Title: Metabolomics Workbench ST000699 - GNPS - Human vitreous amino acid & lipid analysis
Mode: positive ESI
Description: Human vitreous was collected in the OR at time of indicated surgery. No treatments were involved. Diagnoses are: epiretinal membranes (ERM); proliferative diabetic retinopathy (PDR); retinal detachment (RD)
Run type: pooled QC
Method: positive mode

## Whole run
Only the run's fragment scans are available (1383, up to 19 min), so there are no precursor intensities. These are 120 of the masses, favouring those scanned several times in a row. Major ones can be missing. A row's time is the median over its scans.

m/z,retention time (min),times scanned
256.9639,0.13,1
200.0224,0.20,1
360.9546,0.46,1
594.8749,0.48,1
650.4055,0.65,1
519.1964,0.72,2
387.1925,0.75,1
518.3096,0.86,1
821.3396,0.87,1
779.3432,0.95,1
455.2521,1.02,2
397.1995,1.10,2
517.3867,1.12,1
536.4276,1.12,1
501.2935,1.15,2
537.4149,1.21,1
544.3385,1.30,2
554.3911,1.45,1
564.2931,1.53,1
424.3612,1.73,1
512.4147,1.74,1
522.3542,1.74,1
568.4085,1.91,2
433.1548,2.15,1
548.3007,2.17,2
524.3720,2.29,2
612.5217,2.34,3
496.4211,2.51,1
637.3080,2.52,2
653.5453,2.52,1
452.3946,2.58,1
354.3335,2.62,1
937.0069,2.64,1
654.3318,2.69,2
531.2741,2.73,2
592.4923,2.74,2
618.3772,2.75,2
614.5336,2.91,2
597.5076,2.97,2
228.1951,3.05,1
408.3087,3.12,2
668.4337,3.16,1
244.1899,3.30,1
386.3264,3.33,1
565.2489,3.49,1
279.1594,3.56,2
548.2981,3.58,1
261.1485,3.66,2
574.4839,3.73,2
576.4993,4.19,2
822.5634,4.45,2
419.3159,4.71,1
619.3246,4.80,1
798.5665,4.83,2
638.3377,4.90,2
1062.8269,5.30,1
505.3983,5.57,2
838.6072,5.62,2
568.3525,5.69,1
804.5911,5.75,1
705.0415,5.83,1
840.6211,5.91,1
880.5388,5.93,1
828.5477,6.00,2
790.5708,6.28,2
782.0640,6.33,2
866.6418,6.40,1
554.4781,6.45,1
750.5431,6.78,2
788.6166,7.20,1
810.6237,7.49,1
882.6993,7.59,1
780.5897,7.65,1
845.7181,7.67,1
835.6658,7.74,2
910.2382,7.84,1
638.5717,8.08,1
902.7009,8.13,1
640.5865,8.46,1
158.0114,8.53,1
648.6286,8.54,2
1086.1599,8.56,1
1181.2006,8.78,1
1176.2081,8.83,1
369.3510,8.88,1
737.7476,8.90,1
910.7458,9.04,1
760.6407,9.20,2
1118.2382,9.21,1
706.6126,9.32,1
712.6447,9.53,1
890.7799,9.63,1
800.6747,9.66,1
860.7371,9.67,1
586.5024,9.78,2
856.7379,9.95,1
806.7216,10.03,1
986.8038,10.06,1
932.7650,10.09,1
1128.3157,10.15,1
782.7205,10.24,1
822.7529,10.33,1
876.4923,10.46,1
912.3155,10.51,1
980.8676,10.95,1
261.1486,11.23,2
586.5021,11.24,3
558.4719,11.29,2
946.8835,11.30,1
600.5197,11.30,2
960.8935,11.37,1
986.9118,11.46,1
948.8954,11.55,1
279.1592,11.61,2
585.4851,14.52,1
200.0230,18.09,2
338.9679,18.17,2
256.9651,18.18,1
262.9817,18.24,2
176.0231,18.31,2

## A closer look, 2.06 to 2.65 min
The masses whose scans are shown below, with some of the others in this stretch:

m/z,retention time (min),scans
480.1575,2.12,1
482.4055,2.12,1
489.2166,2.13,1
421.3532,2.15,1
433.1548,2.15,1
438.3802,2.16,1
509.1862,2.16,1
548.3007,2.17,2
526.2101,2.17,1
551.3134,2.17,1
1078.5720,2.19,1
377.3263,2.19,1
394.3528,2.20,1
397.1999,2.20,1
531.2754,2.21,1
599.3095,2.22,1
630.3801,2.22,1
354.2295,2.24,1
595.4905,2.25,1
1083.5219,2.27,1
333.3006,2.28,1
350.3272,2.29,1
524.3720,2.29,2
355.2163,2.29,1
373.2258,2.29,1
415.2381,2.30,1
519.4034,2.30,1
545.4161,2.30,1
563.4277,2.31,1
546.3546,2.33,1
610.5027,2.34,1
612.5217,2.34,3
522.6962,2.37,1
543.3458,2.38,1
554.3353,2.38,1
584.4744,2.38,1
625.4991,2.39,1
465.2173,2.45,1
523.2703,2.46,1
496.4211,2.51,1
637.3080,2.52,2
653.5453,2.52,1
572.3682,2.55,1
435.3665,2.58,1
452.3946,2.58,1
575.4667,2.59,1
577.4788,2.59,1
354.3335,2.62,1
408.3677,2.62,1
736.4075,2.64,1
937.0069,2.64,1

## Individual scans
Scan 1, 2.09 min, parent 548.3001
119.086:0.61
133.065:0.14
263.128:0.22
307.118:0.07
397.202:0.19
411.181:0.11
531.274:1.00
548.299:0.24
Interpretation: C33H42NO6+; most likely C33H38O6 as [M+NH4]+. No structure assigned.
Peak assignments:
- 548.299 C33H42NO6+ precursor
- 531.274 C33H39O6+
- 411.181 C24H27O6+
- 397.202 C24H29O5+
- 307.118 C16H19O6+
- 263.128 C15H19O4+
- 133.065 C9H9O+
- 119.086 C9H11+

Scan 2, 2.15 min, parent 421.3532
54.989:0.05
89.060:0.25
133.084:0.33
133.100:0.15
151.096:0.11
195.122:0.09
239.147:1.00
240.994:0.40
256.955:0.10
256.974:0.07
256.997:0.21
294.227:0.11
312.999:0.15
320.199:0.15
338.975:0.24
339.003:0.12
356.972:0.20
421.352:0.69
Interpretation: Ion formula probably C23H49O6+. This scan alone may not settle the call.

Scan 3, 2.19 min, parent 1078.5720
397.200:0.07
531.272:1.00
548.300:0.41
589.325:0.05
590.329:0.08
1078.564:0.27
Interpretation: Elutes with scan 1, and together they fit one molecule, C33H38O6, as [M+NH4]+ there and [2M+NH4]+ here. So this ion is probably C66H80NO12+.

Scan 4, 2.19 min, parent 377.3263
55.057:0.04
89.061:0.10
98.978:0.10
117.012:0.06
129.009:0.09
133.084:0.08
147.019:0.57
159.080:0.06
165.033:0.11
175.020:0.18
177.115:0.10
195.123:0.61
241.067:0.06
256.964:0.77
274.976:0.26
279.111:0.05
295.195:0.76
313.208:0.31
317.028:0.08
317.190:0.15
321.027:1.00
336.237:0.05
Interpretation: Ion formula probably C21H45O5+.

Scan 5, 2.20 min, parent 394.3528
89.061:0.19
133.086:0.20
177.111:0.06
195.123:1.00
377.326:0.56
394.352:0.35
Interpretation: C21H48NO5+; most likely C21H44O5 as [M+NH4]+. No structure assigned. Class: Organooxygen compounds.
Chance of each structure for C21H44O5 [M+NH4]+:
- 2-[2-[2-(2-tridecoxyethoxy)ethoxy]ethoxy]ethanol, CCCCCCCCCCCCCOCCOCCOCCOCCO 0.26
- 2-[2-[2-[2-(11-methyldodecoxy)ethoxy]ethoxy]ethoxy]ethanol, CC(C)CCCCCCCCCCOCCOCCOCCOCCO 0.03
- other 0.71
Peak assignments:
- 394.352 C21H48NO5+ precursor
- 377.326 C21H45O5+
- 195.123 C8H19O5+

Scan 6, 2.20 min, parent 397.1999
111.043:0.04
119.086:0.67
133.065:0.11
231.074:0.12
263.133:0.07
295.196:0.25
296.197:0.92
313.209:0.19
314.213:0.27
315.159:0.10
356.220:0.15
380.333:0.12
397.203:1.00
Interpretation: Ion formula probably C24H29O5+. This scan alone may not settle the call.

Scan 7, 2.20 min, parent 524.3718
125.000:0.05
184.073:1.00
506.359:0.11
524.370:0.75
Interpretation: Composition C26H55NO7P+; not identified further. Class: Glycerophospholipids.
Peak assignments:
- 524.370 C26H55NO7P+ precursor
- 506.359 C26H53NO6P+
- 184.073 C5H15NO4P+
- 125.000 C2H6O4P+

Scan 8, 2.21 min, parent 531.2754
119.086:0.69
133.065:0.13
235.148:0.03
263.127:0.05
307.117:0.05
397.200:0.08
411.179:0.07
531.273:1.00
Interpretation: Elutes with scan 1, and the two masses fit one molecule, C33H38O6, as [M+NH4]+ there and [M+H]+ here. That would make the ion C33H39O6+.
Peak assignments:
- 531.273 C33H39O6+ precursor
- 411.179 C24H27O6+
- 397.200 C24H29O5+
- 307.117 C16H19O6+
- 263.127 C15H19O4+
- 235.148 C18H19+
- 133.065 C9H9O+
- 119.086 C9H11+

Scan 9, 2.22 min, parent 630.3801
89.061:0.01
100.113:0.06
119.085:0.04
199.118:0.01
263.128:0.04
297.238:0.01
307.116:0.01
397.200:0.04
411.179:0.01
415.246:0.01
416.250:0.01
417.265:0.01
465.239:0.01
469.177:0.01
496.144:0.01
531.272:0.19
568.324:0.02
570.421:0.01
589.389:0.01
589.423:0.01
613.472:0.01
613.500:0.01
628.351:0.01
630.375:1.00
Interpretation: Low-mass fragments fit 119.085 C9H11+, 100.113 C6H14N+.

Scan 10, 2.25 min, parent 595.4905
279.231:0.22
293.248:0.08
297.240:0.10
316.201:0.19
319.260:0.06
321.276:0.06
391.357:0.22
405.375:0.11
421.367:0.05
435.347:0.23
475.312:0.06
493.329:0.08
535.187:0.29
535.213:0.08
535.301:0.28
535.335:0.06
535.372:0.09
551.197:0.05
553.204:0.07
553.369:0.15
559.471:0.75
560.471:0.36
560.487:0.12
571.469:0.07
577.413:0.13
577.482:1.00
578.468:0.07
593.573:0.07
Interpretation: Ion formula probably C36H67O6+.
Peak assignments:
- 577.482 C36H65O5+
- 559.471 C36H63O4+
- 435.347 C27H47O4+
- 421.367 C27H49O3+
- 405.375 C27H49O2+
- 391.357 C26H47O2+
- 316.201 C20H28O3+•
- 293.248 C19H33O2+
- 279.231 C18H31O2+

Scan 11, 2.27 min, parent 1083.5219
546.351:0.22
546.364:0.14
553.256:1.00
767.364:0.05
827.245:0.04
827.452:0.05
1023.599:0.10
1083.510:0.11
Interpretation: Ion formula probably C66H76NaO12+. Another ion of the same compound would help confirm this. Some main peaks are unassigned, so the spectrum may be mixed.

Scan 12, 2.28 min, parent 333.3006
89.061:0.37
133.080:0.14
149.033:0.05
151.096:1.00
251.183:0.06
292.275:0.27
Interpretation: C19H41O4+; most likely C19H40O4 as [M+H]+. No structure assigned. Class: Organooxygen compounds. This scan alone may not settle the call.
Chance of each structure for C19H40O4 [M+H]+:
- 2-[2-(2-tridecoxyethoxy)ethoxy]ethanol, CCCCCCCCCCCCCOCCOCCOCCO 0.43
- 2-[2-[2-(11-methyldodecoxy)ethoxy]ethoxy]ethanol, CC(C)CCCCCCCCCCOCCOCCOCCO 0.03
- 2-[2-(2-tridecan-2-yloxyethoxy)ethoxy]ethanol, CCCCCCCCCCCC(C)OCCOCCOCCO 0.03
- other 0.51
Peak assignments:
- 151.096 C6H15O4+

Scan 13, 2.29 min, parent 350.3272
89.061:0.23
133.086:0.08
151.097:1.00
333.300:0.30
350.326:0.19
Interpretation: Comes out with scan 12, and the two masses fit one molecule, C19H40O4, as [M+H]+ there and [M+NH4]+ here. Tentatively 2-[2-(2-tridecoxyethoxy)ethoxy]ethanol, CCCCCCCCCCCCCOCCOCCOCCO or a related isomer (C19H40O4, [M+NH4]+). Class: Organooxygen compounds.
Peak assignments:
- 350.326 C19H44NO4+ precursor
- 333.300 C19H41O4+
- 151.097 C6H15O4+

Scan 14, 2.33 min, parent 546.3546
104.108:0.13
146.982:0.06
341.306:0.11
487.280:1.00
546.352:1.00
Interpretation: [M+Na]+ of LPC 18:0, C26H54NO7P; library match, given at the level the spectrum supports. The spectrum gives chain length, not branching or attachment site. Class: lysophosphatidylcholine.
Peak assignments:
- 546.352 C26H54NNaO7P+ precursor
- 487.280 C23H45NaO7P+
- 341.306 C21H41O3+
- 146.982 C2H5NaO4P+

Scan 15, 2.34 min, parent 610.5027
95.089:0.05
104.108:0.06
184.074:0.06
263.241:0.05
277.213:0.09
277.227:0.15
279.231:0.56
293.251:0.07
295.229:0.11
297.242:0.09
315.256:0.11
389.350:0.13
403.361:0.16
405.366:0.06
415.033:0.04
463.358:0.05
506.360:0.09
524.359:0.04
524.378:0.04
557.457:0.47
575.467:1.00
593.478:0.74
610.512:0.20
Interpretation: C36H68NO6+; most likely C36H64O6 as [M+NH4]+. No structure assigned.
Peak assignments:
- 610.512 C36H68NO6+ precursor
- 593.478 C36H65O6+
- 575.467 C36H63O5+
- 557.457 C36H61O4+
- 315.256 C21H33NO+•
- 297.242 C18H33O3+
- 279.231 C18H31O2+

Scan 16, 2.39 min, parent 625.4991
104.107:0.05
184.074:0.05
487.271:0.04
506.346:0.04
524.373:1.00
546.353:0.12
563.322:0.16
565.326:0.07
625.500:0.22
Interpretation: Composition C32H69N2O9+; not identified further. Another ion of the same compound would help confirm this. Some main peaks are unassigned, so the spectrum may be mixed.

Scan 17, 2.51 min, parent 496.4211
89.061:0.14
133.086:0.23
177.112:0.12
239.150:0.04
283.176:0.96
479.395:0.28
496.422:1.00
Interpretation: C26H58NO7+; most likely C26H54O7 as [M+NH4]+. No structure assigned. Class: Organooxygen compounds.
Peak assignments:
- 496.422 C26H58NO7+ precursor
- 479.395 C26H55O7+
- 283.176 C12H27O7+
- 239.150 C10H23O6+

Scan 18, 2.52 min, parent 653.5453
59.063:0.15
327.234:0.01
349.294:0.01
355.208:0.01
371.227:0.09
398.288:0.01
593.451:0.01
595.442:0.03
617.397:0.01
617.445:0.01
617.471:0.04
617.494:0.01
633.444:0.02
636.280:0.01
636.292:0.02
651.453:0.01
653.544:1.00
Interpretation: Composition C38H73N2O6+; not identified further. Another ion of the same compound would help confirm this.

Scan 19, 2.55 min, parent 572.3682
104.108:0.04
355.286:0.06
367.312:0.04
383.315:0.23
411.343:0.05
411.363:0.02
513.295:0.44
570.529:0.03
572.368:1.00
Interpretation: C28H56NNaO7P+; most likely C28H56NO7P as [M+Na]+. No structure assigned. Class: Glycerophospholipids. This scan alone may not settle the call.
Peak assignments:
- 572.368 C28H56NNaO7P+ precursor
- 513.295 C25H47NaO7P+
- 411.343 C23H48NaO4+
- 355.286 C21H39O4+
- 104.108 C5H14NO+

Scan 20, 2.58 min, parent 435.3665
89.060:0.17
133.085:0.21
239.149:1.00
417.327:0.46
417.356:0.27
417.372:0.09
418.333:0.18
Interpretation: Losses from the precursor: H2O to 417.356. Low-mass fragments fit 89.060 C4H9O2+. Possible markers: 89.060 (polyethylene glycol unit).

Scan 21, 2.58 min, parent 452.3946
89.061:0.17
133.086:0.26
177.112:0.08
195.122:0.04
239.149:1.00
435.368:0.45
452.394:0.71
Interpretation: C24H54NO6+; most likely C24H50O6 as [M+NH4]+. No structure assigned. Class: Organooxygen compounds.
Chance of each structure for C24H50O6 [M+NH4]+:
- CCCCCCCCCCCCCCOCCOCCOCCOCCOCCO 0.43
- CCCCCCCCCCCCC(C)OCCOCCOCCOCCOCCO (in silico) 0.05
- other 0.52
Peak assignments:
- 452.394 C24H54NO6+ precursor
- 435.368 C24H51O6+
- 239.149 C10H23O6+
- 195.122 C8H19O5+

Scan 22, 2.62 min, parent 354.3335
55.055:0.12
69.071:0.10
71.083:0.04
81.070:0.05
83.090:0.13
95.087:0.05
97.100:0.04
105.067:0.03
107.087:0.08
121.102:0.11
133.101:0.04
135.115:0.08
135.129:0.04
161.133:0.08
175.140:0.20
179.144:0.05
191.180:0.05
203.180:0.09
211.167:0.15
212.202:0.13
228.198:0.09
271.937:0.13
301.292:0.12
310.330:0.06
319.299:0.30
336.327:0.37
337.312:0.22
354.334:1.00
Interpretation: Low-mass fragments fit 133.101 C10H13+, 121.102 C9H13+, 97.100 C7H13+, 81.070 C6H9+, 55.055 C4H7+.

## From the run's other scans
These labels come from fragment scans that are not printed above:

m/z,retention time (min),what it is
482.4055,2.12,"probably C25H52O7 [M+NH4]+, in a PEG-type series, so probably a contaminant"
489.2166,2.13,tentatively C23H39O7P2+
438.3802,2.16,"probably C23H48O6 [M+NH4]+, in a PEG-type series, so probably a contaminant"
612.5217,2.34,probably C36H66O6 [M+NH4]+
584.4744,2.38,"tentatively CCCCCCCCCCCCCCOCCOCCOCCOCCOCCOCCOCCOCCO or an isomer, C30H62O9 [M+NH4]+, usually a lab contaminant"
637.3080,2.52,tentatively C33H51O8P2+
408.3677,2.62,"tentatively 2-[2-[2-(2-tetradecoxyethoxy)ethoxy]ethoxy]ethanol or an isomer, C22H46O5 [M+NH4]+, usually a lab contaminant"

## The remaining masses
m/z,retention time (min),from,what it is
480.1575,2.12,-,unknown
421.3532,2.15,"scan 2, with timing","probably [M+H]+ of the molecule that gives 438.3802 (C23H48O6), in a PEG-type series, so probably a contaminant"
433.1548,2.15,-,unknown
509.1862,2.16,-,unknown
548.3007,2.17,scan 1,probably C33H38O6 [M+NH4]+
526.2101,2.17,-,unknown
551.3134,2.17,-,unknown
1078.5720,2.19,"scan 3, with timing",probably [2M+NH4]+ of the molecule that gives 548.3007 (C33H38O6)
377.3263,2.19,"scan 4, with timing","probably [M+H]+ of the molecule that gives 394.3528 (C21H44O5), in a PEG-type series, so probably a contaminant"
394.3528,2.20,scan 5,"probably C21H44O5 [M+NH4]+, in a PEG-type series, so probably a contaminant"
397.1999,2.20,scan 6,tentatively C24H29O5+
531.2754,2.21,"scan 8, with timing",probably [M+H]+ of the molecule that gives 548.3007 (C33H38O6)
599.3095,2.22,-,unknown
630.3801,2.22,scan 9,unknown
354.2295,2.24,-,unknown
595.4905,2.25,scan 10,tentatively C36H67O6+
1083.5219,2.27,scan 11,tentatively C66H76NaO12+ (the spectrum may be mixed)
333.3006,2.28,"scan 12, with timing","probably [M+H]+ of the molecule that gives 350.3272 (tentatively 2-[2-(2-tridecoxyethoxy)ethoxy]ethanol or an isomer), usually a lab contaminant"
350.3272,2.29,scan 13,"tentatively 2-[2-(2-tridecoxyethoxy)ethoxy]ethanol or an isomer, C19H40O4 [M+NH4]+, usually a lab contaminant"
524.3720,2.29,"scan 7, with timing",probably [M+H]+ of the molecule that gives 546.3546 (putatively LPC 18:0)
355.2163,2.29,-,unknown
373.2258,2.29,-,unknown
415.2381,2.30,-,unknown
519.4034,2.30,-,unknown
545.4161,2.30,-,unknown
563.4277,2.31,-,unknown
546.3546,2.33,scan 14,"putatively LPC 18:0, C26H54NO7P [M+Na]+"
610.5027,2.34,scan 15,probably C36H64O6 [M+NH4]+
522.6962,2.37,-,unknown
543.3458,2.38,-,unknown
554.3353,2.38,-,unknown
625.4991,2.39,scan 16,probably C32H69N2O9+ (the spectrum may be mixed)
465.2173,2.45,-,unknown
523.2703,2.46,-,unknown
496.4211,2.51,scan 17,"probably C26H54O7 [M+NH4]+, in a PEG-type series, so probably a contaminant"
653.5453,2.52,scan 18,probably C38H73N2O6+
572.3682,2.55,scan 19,probably C28H56NO7P [M+Na]+
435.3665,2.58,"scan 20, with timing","probably [M+H]+ of the molecule that gives 452.3946 (C24H50O6), in a PEG-type series, so probably a contaminant"
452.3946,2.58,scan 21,"probably C24H50O6 [M+NH4]+, in a PEG-type series, so probably a contaminant"
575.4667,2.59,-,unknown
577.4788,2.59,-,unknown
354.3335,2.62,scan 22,unknown
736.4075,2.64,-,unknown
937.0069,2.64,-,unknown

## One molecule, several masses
- At 2.16 min, 2 masses probably come from one molecule, C23H48O6, in a PEG-type series, so probably a contaminant: 438.3802 [M+NH4]+ and 421.3532 [M+H]+.
- At 2.17 min, 3 masses probably come from one molecule, C33H38O6: 548.3007 [M+NH4]+, 531.2754 [M+H]+ and 1078.5720 [2M+NH4]+.
- At 2.20 min, 2 masses probably come from one molecule, C21H44O5, in a PEG-type series, so probably a contaminant: 394.3528 [M+NH4]+ and 377.3263 [M+H]+.
- At 2.29 min, 2 masses probably come from one molecule, tentatively 2-[2-(2-tridecoxyethoxy)ethoxy]ethanol or an isomer (C19H40O4), usually a lab contaminant: 350.3272 [M+NH4]+ and 333.3006 [M+H]+.
- At 2.33 min, 2 masses probably come from one molecule, putatively LPC 18:0 (C26H54NO7P): 546.3546 [M+Na]+ and 524.3720 [M+H]+.
- At 2.58 min, 2 masses probably come from one molecule, C24H50O6, in a PEG-type series, so probably a contaminant: 452.3946 [M+NH4]+ and 435.3665 [M+H]+.